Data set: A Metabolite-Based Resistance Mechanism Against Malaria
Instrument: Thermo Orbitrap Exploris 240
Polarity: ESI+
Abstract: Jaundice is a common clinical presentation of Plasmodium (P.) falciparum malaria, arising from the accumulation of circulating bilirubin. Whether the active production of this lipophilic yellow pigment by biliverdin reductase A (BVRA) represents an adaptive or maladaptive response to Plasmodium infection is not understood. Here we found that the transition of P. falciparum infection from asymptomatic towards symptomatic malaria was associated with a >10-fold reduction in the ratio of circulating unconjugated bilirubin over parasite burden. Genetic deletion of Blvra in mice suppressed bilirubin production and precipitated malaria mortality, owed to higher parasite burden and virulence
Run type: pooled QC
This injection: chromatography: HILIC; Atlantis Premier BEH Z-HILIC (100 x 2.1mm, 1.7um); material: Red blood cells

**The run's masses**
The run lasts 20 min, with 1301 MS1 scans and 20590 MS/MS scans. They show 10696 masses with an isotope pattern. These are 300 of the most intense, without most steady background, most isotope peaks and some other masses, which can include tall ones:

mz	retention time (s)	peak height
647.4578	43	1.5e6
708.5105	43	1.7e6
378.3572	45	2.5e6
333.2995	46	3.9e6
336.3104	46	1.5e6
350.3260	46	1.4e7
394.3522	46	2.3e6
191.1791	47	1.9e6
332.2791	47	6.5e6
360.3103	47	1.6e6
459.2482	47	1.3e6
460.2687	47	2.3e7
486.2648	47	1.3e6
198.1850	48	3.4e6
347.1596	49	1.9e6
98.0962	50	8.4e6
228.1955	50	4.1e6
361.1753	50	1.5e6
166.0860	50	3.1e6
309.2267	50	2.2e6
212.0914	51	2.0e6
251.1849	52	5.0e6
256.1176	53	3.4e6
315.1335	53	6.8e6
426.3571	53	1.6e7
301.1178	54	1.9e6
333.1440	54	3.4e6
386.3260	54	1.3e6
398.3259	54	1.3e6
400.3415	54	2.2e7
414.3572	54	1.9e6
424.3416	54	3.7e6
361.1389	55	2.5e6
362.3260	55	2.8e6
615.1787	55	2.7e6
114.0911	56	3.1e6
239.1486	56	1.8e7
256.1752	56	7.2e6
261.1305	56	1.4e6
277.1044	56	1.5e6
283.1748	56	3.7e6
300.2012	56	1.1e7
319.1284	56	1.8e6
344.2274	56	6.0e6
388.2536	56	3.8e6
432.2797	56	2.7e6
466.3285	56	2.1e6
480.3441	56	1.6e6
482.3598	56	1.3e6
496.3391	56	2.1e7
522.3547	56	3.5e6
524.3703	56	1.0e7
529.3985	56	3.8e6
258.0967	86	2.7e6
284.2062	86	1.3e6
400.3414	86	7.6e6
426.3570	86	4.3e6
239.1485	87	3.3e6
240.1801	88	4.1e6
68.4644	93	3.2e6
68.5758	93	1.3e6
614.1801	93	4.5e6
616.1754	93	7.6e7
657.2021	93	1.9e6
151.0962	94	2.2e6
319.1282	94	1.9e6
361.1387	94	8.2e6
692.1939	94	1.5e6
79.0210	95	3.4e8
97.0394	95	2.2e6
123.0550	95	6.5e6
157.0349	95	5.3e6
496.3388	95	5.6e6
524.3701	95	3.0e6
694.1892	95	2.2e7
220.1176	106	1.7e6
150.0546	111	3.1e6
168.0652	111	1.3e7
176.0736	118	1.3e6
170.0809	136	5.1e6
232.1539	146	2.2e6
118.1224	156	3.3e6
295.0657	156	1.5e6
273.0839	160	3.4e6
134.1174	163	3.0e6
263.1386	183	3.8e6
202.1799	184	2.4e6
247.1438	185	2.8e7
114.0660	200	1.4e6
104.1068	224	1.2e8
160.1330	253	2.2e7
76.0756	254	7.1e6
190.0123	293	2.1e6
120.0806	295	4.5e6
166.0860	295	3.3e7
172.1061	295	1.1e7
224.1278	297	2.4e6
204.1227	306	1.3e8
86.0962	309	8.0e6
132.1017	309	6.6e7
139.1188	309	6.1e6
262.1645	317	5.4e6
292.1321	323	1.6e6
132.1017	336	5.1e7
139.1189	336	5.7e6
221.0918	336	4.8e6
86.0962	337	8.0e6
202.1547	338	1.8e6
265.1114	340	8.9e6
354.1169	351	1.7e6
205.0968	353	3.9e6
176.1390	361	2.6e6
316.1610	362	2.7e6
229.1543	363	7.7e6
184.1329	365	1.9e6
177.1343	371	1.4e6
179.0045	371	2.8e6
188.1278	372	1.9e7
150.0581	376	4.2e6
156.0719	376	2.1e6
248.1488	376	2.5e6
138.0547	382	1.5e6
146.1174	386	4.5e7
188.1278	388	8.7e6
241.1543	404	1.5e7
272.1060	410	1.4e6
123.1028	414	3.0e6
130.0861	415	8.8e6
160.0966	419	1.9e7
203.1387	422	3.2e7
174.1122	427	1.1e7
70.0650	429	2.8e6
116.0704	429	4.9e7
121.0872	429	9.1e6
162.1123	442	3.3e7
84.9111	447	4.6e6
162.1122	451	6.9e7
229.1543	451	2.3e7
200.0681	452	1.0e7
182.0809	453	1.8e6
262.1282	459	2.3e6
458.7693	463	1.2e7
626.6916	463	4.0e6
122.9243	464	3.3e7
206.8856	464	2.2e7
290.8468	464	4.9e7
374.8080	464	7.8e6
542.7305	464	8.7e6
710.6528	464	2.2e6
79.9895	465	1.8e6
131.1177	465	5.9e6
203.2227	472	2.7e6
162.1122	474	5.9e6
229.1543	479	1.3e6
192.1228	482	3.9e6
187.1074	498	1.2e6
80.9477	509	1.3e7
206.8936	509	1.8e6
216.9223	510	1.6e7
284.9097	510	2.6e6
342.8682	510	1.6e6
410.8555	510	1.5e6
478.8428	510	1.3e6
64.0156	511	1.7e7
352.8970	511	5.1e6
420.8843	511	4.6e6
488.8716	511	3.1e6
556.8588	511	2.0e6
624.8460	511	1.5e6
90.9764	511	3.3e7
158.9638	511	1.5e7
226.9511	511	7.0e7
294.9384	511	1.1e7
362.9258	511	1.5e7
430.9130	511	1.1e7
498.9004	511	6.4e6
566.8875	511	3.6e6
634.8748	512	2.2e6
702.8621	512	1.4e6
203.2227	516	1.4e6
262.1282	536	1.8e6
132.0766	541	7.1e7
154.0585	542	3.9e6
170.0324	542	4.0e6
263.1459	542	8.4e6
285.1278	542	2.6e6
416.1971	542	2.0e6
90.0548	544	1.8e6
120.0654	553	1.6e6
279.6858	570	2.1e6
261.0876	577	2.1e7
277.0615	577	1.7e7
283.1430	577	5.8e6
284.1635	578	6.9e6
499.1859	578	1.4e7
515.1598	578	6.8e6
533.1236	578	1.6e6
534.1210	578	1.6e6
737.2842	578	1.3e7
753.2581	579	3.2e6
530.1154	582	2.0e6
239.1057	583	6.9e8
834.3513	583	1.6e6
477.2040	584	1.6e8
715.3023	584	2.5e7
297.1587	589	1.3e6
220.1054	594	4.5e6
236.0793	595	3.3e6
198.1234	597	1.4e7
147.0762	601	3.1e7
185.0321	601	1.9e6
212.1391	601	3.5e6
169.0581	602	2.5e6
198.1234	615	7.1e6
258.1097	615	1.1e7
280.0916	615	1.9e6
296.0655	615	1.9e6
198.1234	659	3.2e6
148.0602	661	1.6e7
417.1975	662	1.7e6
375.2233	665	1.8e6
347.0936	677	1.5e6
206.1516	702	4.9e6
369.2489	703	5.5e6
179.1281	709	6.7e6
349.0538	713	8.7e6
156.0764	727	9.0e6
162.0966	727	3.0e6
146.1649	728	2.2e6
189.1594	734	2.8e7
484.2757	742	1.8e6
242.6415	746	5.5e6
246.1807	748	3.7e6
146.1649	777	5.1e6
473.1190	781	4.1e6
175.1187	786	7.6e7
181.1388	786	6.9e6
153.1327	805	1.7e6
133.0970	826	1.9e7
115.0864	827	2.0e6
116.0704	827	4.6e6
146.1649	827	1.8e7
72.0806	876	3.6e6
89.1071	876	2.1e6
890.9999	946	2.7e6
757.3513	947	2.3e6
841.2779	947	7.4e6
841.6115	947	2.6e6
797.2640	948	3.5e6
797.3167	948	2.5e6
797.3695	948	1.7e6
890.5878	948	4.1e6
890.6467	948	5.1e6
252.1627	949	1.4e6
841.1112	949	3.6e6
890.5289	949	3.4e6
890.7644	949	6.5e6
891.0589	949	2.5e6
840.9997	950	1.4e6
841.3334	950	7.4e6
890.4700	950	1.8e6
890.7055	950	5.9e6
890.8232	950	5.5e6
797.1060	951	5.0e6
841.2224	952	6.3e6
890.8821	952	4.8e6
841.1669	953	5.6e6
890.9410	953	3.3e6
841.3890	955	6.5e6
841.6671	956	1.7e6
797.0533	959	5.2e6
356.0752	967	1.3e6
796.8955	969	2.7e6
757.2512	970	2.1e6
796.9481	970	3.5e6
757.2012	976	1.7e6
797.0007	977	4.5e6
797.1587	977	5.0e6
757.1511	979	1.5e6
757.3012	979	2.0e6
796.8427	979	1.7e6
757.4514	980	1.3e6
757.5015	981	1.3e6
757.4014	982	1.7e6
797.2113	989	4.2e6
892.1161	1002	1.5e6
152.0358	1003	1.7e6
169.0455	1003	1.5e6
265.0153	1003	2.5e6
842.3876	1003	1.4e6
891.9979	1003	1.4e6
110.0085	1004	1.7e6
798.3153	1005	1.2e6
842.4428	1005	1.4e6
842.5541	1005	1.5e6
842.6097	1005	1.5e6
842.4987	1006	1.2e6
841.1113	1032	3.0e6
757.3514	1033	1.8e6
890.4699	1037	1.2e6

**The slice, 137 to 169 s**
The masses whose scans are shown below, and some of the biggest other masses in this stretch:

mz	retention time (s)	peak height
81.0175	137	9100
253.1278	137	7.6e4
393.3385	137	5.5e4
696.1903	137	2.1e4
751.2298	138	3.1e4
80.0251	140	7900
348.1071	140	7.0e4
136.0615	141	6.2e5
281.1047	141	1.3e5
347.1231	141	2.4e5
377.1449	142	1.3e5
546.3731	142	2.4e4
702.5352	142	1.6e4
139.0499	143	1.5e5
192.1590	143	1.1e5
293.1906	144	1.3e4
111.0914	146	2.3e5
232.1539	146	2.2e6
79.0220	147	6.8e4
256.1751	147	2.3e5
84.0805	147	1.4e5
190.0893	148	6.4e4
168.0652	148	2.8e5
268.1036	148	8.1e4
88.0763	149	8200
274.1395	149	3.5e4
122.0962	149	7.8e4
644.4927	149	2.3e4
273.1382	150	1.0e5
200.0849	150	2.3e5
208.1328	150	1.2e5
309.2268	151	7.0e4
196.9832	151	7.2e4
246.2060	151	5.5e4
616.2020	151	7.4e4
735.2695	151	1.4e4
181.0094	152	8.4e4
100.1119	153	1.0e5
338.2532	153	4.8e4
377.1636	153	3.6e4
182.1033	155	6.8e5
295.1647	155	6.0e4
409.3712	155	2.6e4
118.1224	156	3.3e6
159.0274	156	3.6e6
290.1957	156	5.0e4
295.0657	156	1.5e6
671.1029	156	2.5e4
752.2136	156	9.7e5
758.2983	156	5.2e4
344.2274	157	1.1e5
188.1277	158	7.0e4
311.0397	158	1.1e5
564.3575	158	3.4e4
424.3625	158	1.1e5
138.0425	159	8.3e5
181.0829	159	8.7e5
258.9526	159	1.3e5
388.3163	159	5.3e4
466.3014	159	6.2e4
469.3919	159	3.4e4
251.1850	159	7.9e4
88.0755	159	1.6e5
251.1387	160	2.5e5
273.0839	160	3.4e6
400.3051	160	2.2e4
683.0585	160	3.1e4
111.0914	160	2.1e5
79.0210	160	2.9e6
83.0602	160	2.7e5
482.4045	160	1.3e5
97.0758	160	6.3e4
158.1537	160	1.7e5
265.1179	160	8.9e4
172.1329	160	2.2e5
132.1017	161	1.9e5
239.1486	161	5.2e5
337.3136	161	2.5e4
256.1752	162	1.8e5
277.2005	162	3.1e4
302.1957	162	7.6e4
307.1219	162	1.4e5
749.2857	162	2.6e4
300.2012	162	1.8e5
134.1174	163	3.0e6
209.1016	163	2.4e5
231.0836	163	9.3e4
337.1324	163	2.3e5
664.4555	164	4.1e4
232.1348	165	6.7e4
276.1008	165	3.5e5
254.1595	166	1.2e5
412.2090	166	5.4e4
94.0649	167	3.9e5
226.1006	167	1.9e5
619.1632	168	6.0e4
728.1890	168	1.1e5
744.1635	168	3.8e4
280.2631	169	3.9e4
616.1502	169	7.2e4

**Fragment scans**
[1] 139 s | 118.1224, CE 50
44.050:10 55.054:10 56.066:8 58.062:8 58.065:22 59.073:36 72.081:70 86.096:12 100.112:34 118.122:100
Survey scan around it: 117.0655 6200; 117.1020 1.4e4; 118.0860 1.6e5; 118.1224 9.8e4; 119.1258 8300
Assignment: [M+H]+ of C6H15NO; a weak lead is N,N-Diethylethanolamine, CCN(CC)CCO or something close to it. (p = 0.66) Class: Organonitrogen compounds. The spectrum may be mixed.
Possible structures for C6H15NO [M+H]+ (probability): N,N-Diethylethanolamine, CCN(CC)CCO (0.39); something else (0.61)
Peak formulas, by exact mass: 118.122: precursor; 100.112: C6H14N+ (H2O lost); 86.096: C5H12N+ (CH4O lost); 72.081: C4H10N+ (C2H6O lost); 58.065: C3H8N+ (C3H8O lost); 55.054: C4H7+; 44.050: C2H6N+ (C4H10O lost)

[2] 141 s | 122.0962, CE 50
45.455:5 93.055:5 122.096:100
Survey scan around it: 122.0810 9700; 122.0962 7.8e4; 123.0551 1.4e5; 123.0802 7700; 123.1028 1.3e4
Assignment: The ion is C8H12N+. This scan alone may not settle the call.

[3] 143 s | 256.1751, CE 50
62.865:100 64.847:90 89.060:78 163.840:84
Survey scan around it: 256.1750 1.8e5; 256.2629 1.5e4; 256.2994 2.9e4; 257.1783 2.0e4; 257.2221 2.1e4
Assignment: The ion is C10H26NO6+. Another ion of the same compound would help confirm this. Some main peaks are unassigned, so the spectrum may be mixed.

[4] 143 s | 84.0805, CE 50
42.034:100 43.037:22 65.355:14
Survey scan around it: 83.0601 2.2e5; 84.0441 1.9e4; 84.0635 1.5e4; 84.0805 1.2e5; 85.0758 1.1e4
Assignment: The ion is C5H10N+. Possibly formed in the source. (p = 0.98).
Peak formulas, by exact mass: 42.034: C2H4N+ (C3H6 lost)

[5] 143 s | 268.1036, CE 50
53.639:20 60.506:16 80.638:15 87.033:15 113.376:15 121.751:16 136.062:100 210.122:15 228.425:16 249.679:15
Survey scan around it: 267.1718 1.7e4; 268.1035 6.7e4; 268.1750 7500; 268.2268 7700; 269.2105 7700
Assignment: The ion is C10H14N5O4+. Some main peaks are unassigned, so the spectrum may be mixed.

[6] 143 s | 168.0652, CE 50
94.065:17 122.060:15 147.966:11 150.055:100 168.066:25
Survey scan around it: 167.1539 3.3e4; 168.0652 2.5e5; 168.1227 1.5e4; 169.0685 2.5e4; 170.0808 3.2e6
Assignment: Likely formula C8H9NO3 ([M+H]+, ion C8H10NO3+). (p = 0.99).
Possible structures for C8H9NO3 [M+H]+ (probability): Pyridoxal, Cc1ncc(CO)c(C=O)c1O (0.15); something else (0.85)
Peak formulas, by exact mass: 168.066: precursor; 150.055: C8H8NO2+ (H2O lost); 122.060: C7H8NO+ (CH2O2 lost); 94.065: C6H8N+ (C2H2O3 lost)

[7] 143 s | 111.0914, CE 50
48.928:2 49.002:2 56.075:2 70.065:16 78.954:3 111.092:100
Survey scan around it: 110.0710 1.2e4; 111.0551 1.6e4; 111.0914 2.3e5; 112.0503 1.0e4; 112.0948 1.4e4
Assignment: The ion is C6H11N2+. (p = 0.99).
Peak formulas, by exact mass: 111.092: precursor; 70.065: C4H8N+ (C2H3N lost)

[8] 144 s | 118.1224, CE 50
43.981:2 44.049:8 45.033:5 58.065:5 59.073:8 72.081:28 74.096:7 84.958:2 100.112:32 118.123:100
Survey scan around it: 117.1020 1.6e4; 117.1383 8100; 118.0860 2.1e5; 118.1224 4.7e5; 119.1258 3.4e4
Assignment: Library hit: N,N-Diethylethanolamine; C6H15NO; [M+H]+; CCN(CC)CCO.
Peak formulas, by exact mass: 118.123: precursor; 100.112: C6H14N+ (H2O lost); 74.096: C4H12N+ (C2H4O lost); 72.081: C4H10N+ (C2H6O lost); 45.033: C2H5O+ (C4H11N lost); 44.049: C2H6N+ (C4H10O lost)

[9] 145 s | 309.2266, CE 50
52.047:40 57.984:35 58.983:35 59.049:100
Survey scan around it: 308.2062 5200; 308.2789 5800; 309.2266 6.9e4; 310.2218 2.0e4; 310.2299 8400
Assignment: Best ion formula, uncertain: C15H33O6+. Some main peaks are unassigned, so the spectrum may be mixed.

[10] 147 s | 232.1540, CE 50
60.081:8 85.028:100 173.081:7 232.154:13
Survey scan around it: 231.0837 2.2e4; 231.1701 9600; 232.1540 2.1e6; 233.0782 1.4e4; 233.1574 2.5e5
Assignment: CAR 4:0, C11H22NO4, [M]+ (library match). Branching and the place of the chain on the backbone are not determined.
Peak formulas, by exact mass: 232.154: precursor; 173.081: C8H13O4+ (C3H9N lost); 85.028: C4H5O2+ (C7H17NO2 lost); 60.081: C3H10N+ (C8H12O4 lost)

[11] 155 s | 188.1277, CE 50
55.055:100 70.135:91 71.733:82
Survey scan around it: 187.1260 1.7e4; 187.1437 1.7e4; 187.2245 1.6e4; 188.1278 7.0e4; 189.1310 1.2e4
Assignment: The ion is C9H18NO3+. This scan alone may not settle the call. Some main peaks are unassigned, so the spectrum may be mixed.

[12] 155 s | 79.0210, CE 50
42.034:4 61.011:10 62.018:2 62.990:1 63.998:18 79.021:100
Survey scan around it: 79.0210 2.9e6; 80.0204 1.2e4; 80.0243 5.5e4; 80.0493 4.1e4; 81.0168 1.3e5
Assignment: [M+H]+ of C2H6OS, probably Dimethyl sulfoxide, C[S+](C)[O-]. (p = 0.89).
Possible structures for C2H6OS [M+H]+ (probability): Dimethyl sulfoxide, C[S+](C)[O-] (0.89); something else (0.11)
Peak formulas, by exact mass: 79.021: precursor; 62.990: CH3OS+ (CH4 lost); 61.011: C2H5S+ (H2O lost)

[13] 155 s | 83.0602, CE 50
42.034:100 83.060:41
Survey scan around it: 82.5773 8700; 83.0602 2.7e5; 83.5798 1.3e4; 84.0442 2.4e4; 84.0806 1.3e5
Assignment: The ion is C4H7N2+. This scan alone may not settle the call. (p = 0.98).
Peak formulas, by exact mass: 83.060: precursor; 42.034: C2H4N+ (C2H3N lost)

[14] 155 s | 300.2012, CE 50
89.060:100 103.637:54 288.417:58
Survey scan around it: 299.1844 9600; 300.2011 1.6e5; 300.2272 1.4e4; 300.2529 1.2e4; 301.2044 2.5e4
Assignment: The ion is C12H30NO7+. Another ion of the same compound would help confirm this. Some main peaks are unassigned, so the spectrum may be mixed.

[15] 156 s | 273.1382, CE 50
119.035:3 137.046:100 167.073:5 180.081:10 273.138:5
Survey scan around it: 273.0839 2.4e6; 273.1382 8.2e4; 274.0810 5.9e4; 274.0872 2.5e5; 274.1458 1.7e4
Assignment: The ion is C19H17N2+. This scan alone may not settle the call. Some main peaks are unassigned, so the spectrum may be mixed. The spectrum may be mixed.

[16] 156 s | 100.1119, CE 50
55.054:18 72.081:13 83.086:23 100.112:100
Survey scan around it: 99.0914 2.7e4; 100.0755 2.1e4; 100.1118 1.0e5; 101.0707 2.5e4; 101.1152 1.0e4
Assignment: Likely formula C6H13N ([M+H]+, ion C6H14N+). (p = 0.88).
Possible structures for C6H13N [M+H]+ (probability): Cyclohexylamine, NC1CCCCC1 (0.12); 2,2,3,3-tetramethylaziridine, CC1(C)NC1(C)C (0.04); something else (0.84)
Peak formulas, by exact mass: 100.112: precursor; 83.086: C6H11+ (NH3 lost); 72.081: C4H10N+ (C2H4 lost); 55.054: C4H7+ (C2H7N lost)

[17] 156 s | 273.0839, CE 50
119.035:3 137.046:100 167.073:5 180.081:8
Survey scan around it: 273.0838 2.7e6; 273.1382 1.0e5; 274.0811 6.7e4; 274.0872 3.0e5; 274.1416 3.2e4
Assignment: Best ion formula, uncertain: C10H9N8O2+. (p = 0.89).
Peak formulas, by exact mass: 137.046: C5H5N4O+ (C5H4N4O lost)

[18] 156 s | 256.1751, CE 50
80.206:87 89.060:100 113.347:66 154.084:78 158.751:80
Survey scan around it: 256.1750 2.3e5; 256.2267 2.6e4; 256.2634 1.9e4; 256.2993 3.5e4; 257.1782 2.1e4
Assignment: The ion is C10H26NO6+. Another ion of the same compound would help confirm this.

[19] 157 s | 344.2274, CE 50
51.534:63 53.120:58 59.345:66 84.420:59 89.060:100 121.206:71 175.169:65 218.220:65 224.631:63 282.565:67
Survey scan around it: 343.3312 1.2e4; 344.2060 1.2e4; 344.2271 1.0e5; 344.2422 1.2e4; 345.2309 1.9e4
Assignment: Tentatively heptaethylene glycol, OCCOCCOCCOCCOCCOCCOCCO (C14H30O8, [M+NH4]+). Some main peaks are unassigned, so the spectrum may be mixed.

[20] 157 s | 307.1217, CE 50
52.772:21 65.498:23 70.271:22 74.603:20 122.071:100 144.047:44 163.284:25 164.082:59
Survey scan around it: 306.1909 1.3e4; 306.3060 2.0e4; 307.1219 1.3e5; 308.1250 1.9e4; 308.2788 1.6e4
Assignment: Likely formula C14H19N4O2S ([M]+, ion C14H19N4O2S+). (p = 0.99).
Possible structures for C14H19N4O2S [M]+ (probability): CC(=O)Nc1nc(C)ncc1C[n+]1csc(CCO)c1C (in silico) (0.20); CC(=O)OCCc1sc[n+](Cc2cnc(C)nc2N)c1C (0.09); CC(=O)Nc1ccc(C[n+]2csc(CCO)c2C)c(N)n1 (0.03); something else (0.68)
Peak formulas, by exact mass: 164.082: C8H10N3O+ (C6H9NOS lost); 144.047: C6H10NOS+ (C8H9N3O lost); 122.071: C6H8N3+ (C8H11NO2S lost)

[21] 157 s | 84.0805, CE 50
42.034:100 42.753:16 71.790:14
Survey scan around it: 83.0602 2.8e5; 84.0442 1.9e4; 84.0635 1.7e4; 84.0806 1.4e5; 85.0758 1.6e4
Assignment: The ion is C5H10N+. This scan alone may not settle the call. (p = 0.98).
Peak formulas, by exact mass: 42.034: C2H4N+ (C3H6 lost)

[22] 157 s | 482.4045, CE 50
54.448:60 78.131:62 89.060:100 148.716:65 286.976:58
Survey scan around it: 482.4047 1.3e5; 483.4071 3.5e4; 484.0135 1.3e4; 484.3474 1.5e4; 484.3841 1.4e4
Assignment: Best ion formula, uncertain: C25H56NO7+. This scan alone may not settle the call. Some main peaks are unassigned, so the spectrum may be mixed.

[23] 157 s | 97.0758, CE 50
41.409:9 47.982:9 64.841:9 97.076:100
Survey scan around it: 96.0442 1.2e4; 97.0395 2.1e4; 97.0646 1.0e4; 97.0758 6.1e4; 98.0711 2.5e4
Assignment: The ion is C5H9N2+. This scan alone may not settle the call.

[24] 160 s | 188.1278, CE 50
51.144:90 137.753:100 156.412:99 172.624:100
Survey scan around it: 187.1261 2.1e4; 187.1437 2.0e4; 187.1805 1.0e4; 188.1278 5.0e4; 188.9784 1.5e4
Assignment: Best ion formula, uncertain: C9H18NO3+. This scan alone may not settle the call. Some main peaks are unassigned, so the spectrum may be mixed.

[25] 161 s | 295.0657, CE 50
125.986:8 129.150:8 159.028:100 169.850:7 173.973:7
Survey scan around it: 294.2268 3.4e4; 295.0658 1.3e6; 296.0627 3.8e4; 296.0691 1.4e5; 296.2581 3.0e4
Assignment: Best ion formula, uncertain: C10H8N8NaO2+. This scan alone may not settle the call. (p = 0.81).
Peak formulas, by exact mass: 159.028: C5H4N4NaO+ (C5H4N4O lost)

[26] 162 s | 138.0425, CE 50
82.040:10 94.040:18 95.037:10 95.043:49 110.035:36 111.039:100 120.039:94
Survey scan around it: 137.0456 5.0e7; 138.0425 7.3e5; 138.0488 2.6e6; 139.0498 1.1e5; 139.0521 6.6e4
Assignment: Fragments with one fitting formula: 110.035 C4H4N3O+, 94.040 C4H4N3+, 82.040 C3H4N3+. Formula: undetermined. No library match. The spectrum may be mixed.

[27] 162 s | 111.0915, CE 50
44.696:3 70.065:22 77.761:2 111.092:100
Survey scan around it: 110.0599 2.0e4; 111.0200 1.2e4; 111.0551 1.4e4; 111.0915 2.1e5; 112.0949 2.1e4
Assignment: The ion is C6H11N2+. This scan alone may not settle the call. (p = 0.97).
Peak formulas, by exact mass: 111.092: precursor; 70.065: C4H8N+ (C2H3N lost)

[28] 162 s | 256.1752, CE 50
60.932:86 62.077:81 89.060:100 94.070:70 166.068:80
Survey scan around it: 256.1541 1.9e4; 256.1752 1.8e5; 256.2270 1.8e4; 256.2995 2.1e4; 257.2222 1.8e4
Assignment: The ion is C10H26NO6+. Another ion of the same compound would help confirm this. Some main peaks are unassigned, so the spectrum may be mixed.

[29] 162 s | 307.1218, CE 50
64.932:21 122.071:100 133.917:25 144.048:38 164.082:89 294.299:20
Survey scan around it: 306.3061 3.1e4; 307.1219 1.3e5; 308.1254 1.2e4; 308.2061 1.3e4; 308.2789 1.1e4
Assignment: Likely formula C14H19N4O2S ([M]+, ion C14H19N4O2S+). (p = 0.96). Class: Diazines.
Possible structures for C14H19N4O2S [M]+ (probability): CC(=O)Nc1nc(C)ncc1C[n+]1csc(CCO)c1C (in silico) (0.20); CC(=O)OCCc1sc[n+](Cc2cnc(C)nc2N)c1C (0.09); CC(=O)Nc1ccc(C[n+]2csc(CCO)c2C)c(N)n1 (0.03); something else (0.68)
Peak formulas, by exact mass: 164.082: C8H10N3O+ (C6H9NOS lost); 144.048: C6H10NOS+ (C8H9N3O lost); 122.071: C6H8N3+ (C8H11NO2S lost)

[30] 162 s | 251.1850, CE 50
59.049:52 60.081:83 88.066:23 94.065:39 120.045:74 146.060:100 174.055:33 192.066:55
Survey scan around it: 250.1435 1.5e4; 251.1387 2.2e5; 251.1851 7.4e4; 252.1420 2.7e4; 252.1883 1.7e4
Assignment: The ion is C12H27O5+. This scan alone may not settle the call. Some main peaks are unassigned, so the spectrum may be mixed. The spectrum may be mixed.

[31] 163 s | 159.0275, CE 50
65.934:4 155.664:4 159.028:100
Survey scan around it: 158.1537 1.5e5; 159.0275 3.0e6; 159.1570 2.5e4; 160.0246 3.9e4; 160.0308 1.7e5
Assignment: Best ion formula, uncertain: C5H4N4NaO+. This scan alone may not settle the call.

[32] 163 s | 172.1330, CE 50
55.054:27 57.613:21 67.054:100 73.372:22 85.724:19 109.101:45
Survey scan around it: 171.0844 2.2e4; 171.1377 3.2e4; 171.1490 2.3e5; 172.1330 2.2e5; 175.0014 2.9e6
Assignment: The ion is C9H18NO2+. (p = 1.00).
Peak formulas, by exact mass: 109.101: C8H13+ (CH5NO2 lost); 67.054: C5H7+ (C4H11NO2 lost); 55.054: C4H7+ (C5H11NO2 lost)

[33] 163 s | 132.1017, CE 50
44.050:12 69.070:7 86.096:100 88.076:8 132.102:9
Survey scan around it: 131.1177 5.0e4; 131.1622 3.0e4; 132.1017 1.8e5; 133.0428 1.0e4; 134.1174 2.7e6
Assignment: [M+H]+ of C6H13NO2; probably Leucine, CC(C)CC(N)C(=O)O or a near isomer. (p = 0.82). Class: Carboxylic acids and derivatives.
Peak formulas, by exact mass: 132.102: precursor; 88.076: C4H10NO+ (C2H4O lost); 86.096: C5H12N+ (CH2O2 lost); 69.070: C5H9+ (CH5NO2 lost); 44.050: C2H6N+ (C4H8O2 lost)

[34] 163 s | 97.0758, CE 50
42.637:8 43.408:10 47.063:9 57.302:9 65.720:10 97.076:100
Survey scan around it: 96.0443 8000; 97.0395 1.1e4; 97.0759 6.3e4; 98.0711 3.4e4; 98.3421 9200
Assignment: The ion is C5H9N2+. This scan alone may not settle the call.

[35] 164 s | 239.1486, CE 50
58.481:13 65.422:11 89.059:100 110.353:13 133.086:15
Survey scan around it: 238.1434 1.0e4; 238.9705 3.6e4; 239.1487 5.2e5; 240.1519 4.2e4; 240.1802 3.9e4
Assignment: The ion is C10H23O6+. This scan alone may not settle the call. (p = 0.97).
Possible structures for C10H22O6 [M+H]+ (probability): pentaethylene glycol, OCCOCCOCCOCCOCCO (0.43); something else (0.57)
Peak formulas, by exact mass: 133.086: C6H13O3+ (C4H10O3 lost); 89.059: C4H9O2+ (C6H14O4 lost)

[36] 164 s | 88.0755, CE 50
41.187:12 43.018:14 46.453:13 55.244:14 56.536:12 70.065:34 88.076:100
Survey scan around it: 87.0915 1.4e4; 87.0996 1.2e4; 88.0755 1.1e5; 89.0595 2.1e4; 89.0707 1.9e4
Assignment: Likely formula C4H9NO ([M+H]+, ion C4H10NO+).

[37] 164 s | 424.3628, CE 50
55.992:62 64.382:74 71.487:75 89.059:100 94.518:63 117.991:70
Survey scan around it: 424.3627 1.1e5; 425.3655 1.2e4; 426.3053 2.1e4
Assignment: Best ion formula, uncertain: C22H50NO6+. This scan alone may not settle the call. Some main peaks are unassigned, so the spectrum may be mixed.

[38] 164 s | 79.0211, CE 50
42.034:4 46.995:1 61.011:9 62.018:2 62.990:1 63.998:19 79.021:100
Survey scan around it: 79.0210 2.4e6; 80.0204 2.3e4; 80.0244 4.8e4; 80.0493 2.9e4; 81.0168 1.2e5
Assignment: [M+H]+ of C2H6OS, probably Dimethyl sulfoxide, C[S+](C)[O-]. (p = 0.77).
Possible structures for C2H6OS [M+H]+ (probability): Dimethyl sulfoxide, C[S+](C)[O-] (0.77); something else (0.23)
Peak formulas, by exact mass: 79.021: precursor; 62.990: CH3OS+ (CH4 lost); 61.011: C2H5S+ (H2O lost); 46.995: CH3S+ (CH4O lost)

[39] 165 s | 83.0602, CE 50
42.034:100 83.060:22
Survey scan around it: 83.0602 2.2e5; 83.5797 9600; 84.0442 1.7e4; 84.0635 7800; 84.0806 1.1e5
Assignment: The ion is C4H7N2+. This scan alone may not settle the call. (p = 0.98).
Peak formulas, by exact mass: 83.060: precursor; 42.034: C2H4N+ (C2H3N lost)

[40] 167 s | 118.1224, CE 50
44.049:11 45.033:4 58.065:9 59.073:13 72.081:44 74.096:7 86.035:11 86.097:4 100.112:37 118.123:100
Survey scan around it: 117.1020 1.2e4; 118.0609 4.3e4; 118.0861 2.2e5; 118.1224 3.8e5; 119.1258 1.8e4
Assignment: Tentative: N,N-Diethylethanolamine (C6H15NO, [M+H]+), C(O)CN(CC)CC, or a close isomer.
Peak formulas, by exact mass: 118.123: precursor; 100.112: C6H14N+ (H2O lost); 74.096: C4H12N+ (C2H4O lost); 72.081: C4H10N+ (C2H6O lost); 45.033: C2H5O+ (C4H11N lost); 44.049: C2H6N+ (C4H10O lost)

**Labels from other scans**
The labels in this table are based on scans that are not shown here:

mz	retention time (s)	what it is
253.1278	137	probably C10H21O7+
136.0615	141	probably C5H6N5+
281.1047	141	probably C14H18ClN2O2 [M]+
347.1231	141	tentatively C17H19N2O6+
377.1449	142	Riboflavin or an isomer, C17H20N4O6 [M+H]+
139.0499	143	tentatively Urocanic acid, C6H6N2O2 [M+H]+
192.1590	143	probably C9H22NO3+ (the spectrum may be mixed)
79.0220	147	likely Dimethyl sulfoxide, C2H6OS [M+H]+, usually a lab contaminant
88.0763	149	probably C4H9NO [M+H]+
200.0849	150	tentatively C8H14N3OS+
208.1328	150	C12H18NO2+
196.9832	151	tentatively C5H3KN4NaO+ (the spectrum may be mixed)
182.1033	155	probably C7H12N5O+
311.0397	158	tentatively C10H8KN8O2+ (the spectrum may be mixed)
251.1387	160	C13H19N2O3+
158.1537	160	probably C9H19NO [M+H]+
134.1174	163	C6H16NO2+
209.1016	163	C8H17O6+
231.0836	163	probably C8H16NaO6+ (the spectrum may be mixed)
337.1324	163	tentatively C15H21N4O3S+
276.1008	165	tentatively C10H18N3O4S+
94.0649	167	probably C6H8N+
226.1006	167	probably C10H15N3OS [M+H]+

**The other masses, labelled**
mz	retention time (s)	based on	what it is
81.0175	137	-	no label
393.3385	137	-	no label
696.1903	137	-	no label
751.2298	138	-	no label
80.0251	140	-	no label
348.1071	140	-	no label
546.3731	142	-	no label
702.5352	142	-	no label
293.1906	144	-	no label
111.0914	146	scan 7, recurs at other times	C6H11N2+ (perhaps background, or a peak's tail)
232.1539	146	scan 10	putatively CAR 4:0, C11H22NO4 [M]+
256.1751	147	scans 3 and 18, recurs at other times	probably C10H26NO6+ (the spectrum may be mixed) (perhaps background, or a peak's tail)
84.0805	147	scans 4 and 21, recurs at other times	C5H10N+ (perhaps background, or a peak's tail)
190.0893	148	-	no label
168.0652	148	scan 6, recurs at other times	probably C8H9NO3 [M+H]+ (perhaps background, or a peak's tail)
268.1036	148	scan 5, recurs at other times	probably C10H14N5O4+ (the spectrum may be mixed) (perhaps background, or a peak's tail)
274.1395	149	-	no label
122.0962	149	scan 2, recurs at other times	probably C8H12N+ (perhaps background, or a peak's tail)
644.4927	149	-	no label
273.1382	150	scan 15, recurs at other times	probably C19H17N2+ (the spectrum may be mixed) (perhaps background, or a peak's tail)
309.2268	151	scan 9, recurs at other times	tentatively C15H33O6+ (the spectrum may be mixed) (perhaps background, or a peak's tail)
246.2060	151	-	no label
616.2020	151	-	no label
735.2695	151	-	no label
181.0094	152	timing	probably [M+2Na-H]+ of the molecule that gives 159.0274 (tentatively C5H4N4O)
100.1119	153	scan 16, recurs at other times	probably C6H13N [M+H]+ (perhaps background, or a peak's tail)
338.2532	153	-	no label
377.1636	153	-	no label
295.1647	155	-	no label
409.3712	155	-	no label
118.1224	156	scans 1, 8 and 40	putatively N,N-Diethylethanolamine, C6H15NO [M+H]+, usually a lab contaminant
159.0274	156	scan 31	tentatively C5H4N4NaO+, which with 181.0094, 273.0839 and 295.0657 fits [M+Na]+ of C5H4N4O
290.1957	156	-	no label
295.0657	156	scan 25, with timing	probably [2M+Na]+ of the molecule that gives 159.0274 (tentatively C5H4N4O)
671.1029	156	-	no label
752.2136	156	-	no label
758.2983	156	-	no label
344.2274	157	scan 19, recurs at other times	tentatively heptaethylene glycol, C14H30O8 [M+NH4]+ (the spectrum may be mixed), usually a lab contaminant (perhaps background, or a peak's tail)
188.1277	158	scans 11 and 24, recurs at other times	probably C9H18NO3+ (the spectrum may be mixed) (perhaps background, or a peak's tail)
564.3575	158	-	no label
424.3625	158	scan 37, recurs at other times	tentatively C22H50NO6+ (the spectrum may be mixed) (perhaps background, or a peak's tail)
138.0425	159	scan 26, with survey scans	probably an isotope peak of 137.0455
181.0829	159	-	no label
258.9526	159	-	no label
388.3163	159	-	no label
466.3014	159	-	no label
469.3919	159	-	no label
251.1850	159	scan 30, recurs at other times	probably C12H27O5+ (the spectrum may be mixed) (perhaps background, or a peak's tail)
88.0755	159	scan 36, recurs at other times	probably C4H9NO [M+H]+ (perhaps background, or a peak's tail)
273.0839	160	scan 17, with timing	probably [2M+H]+ of the molecule that gives 159.0274 (tentatively C5H4N4O)
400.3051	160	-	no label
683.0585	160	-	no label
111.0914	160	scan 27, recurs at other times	probably C6H11N2+ (perhaps background, or a peak's tail)
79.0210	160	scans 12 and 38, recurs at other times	likely Dimethyl sulfoxide, C2H6OS [M+H]+, usually a lab contaminant (perhaps background, or a peak's tail)
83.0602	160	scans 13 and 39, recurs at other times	probably C4H7N2+ (perhaps background, or a peak's tail)
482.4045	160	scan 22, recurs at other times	tentatively C25H56NO7+ (the spectrum may be mixed) (perhaps background, or a peak's tail)
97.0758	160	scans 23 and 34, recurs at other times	probably C5H9N2+ (perhaps background, or a peak's tail)
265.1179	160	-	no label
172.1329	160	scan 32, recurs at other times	C9H18NO2+ (perhaps background, or a peak's tail)
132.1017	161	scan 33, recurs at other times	likely Leucine or an isomer, C6H13NO2 [M+H]+ (perhaps background, or a peak's tail)
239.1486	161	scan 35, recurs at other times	probably C10H23O6+ (perhaps background, or a peak's tail)
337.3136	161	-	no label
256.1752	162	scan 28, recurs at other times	probably C10H26NO6+ (the spectrum may be mixed) (perhaps background, or a peak's tail)
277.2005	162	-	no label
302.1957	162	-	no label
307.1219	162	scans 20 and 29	probably C14H19N4O2S [M]+
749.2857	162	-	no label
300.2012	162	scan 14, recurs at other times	probably C12H30NO7+ (the spectrum may be mixed) (perhaps background, or a peak's tail)
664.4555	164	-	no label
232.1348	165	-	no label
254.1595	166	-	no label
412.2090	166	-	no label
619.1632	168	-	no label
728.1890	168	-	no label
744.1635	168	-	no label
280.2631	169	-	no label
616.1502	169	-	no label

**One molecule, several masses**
- At 156 s, 4 masses probably come from one molecule, C5H4N4O: 159.0274 [M+Na]+, 181.0094 [M+2Na-H]+, 273.0839 [2M+H]+ and 295.0657 [2M+Na]+.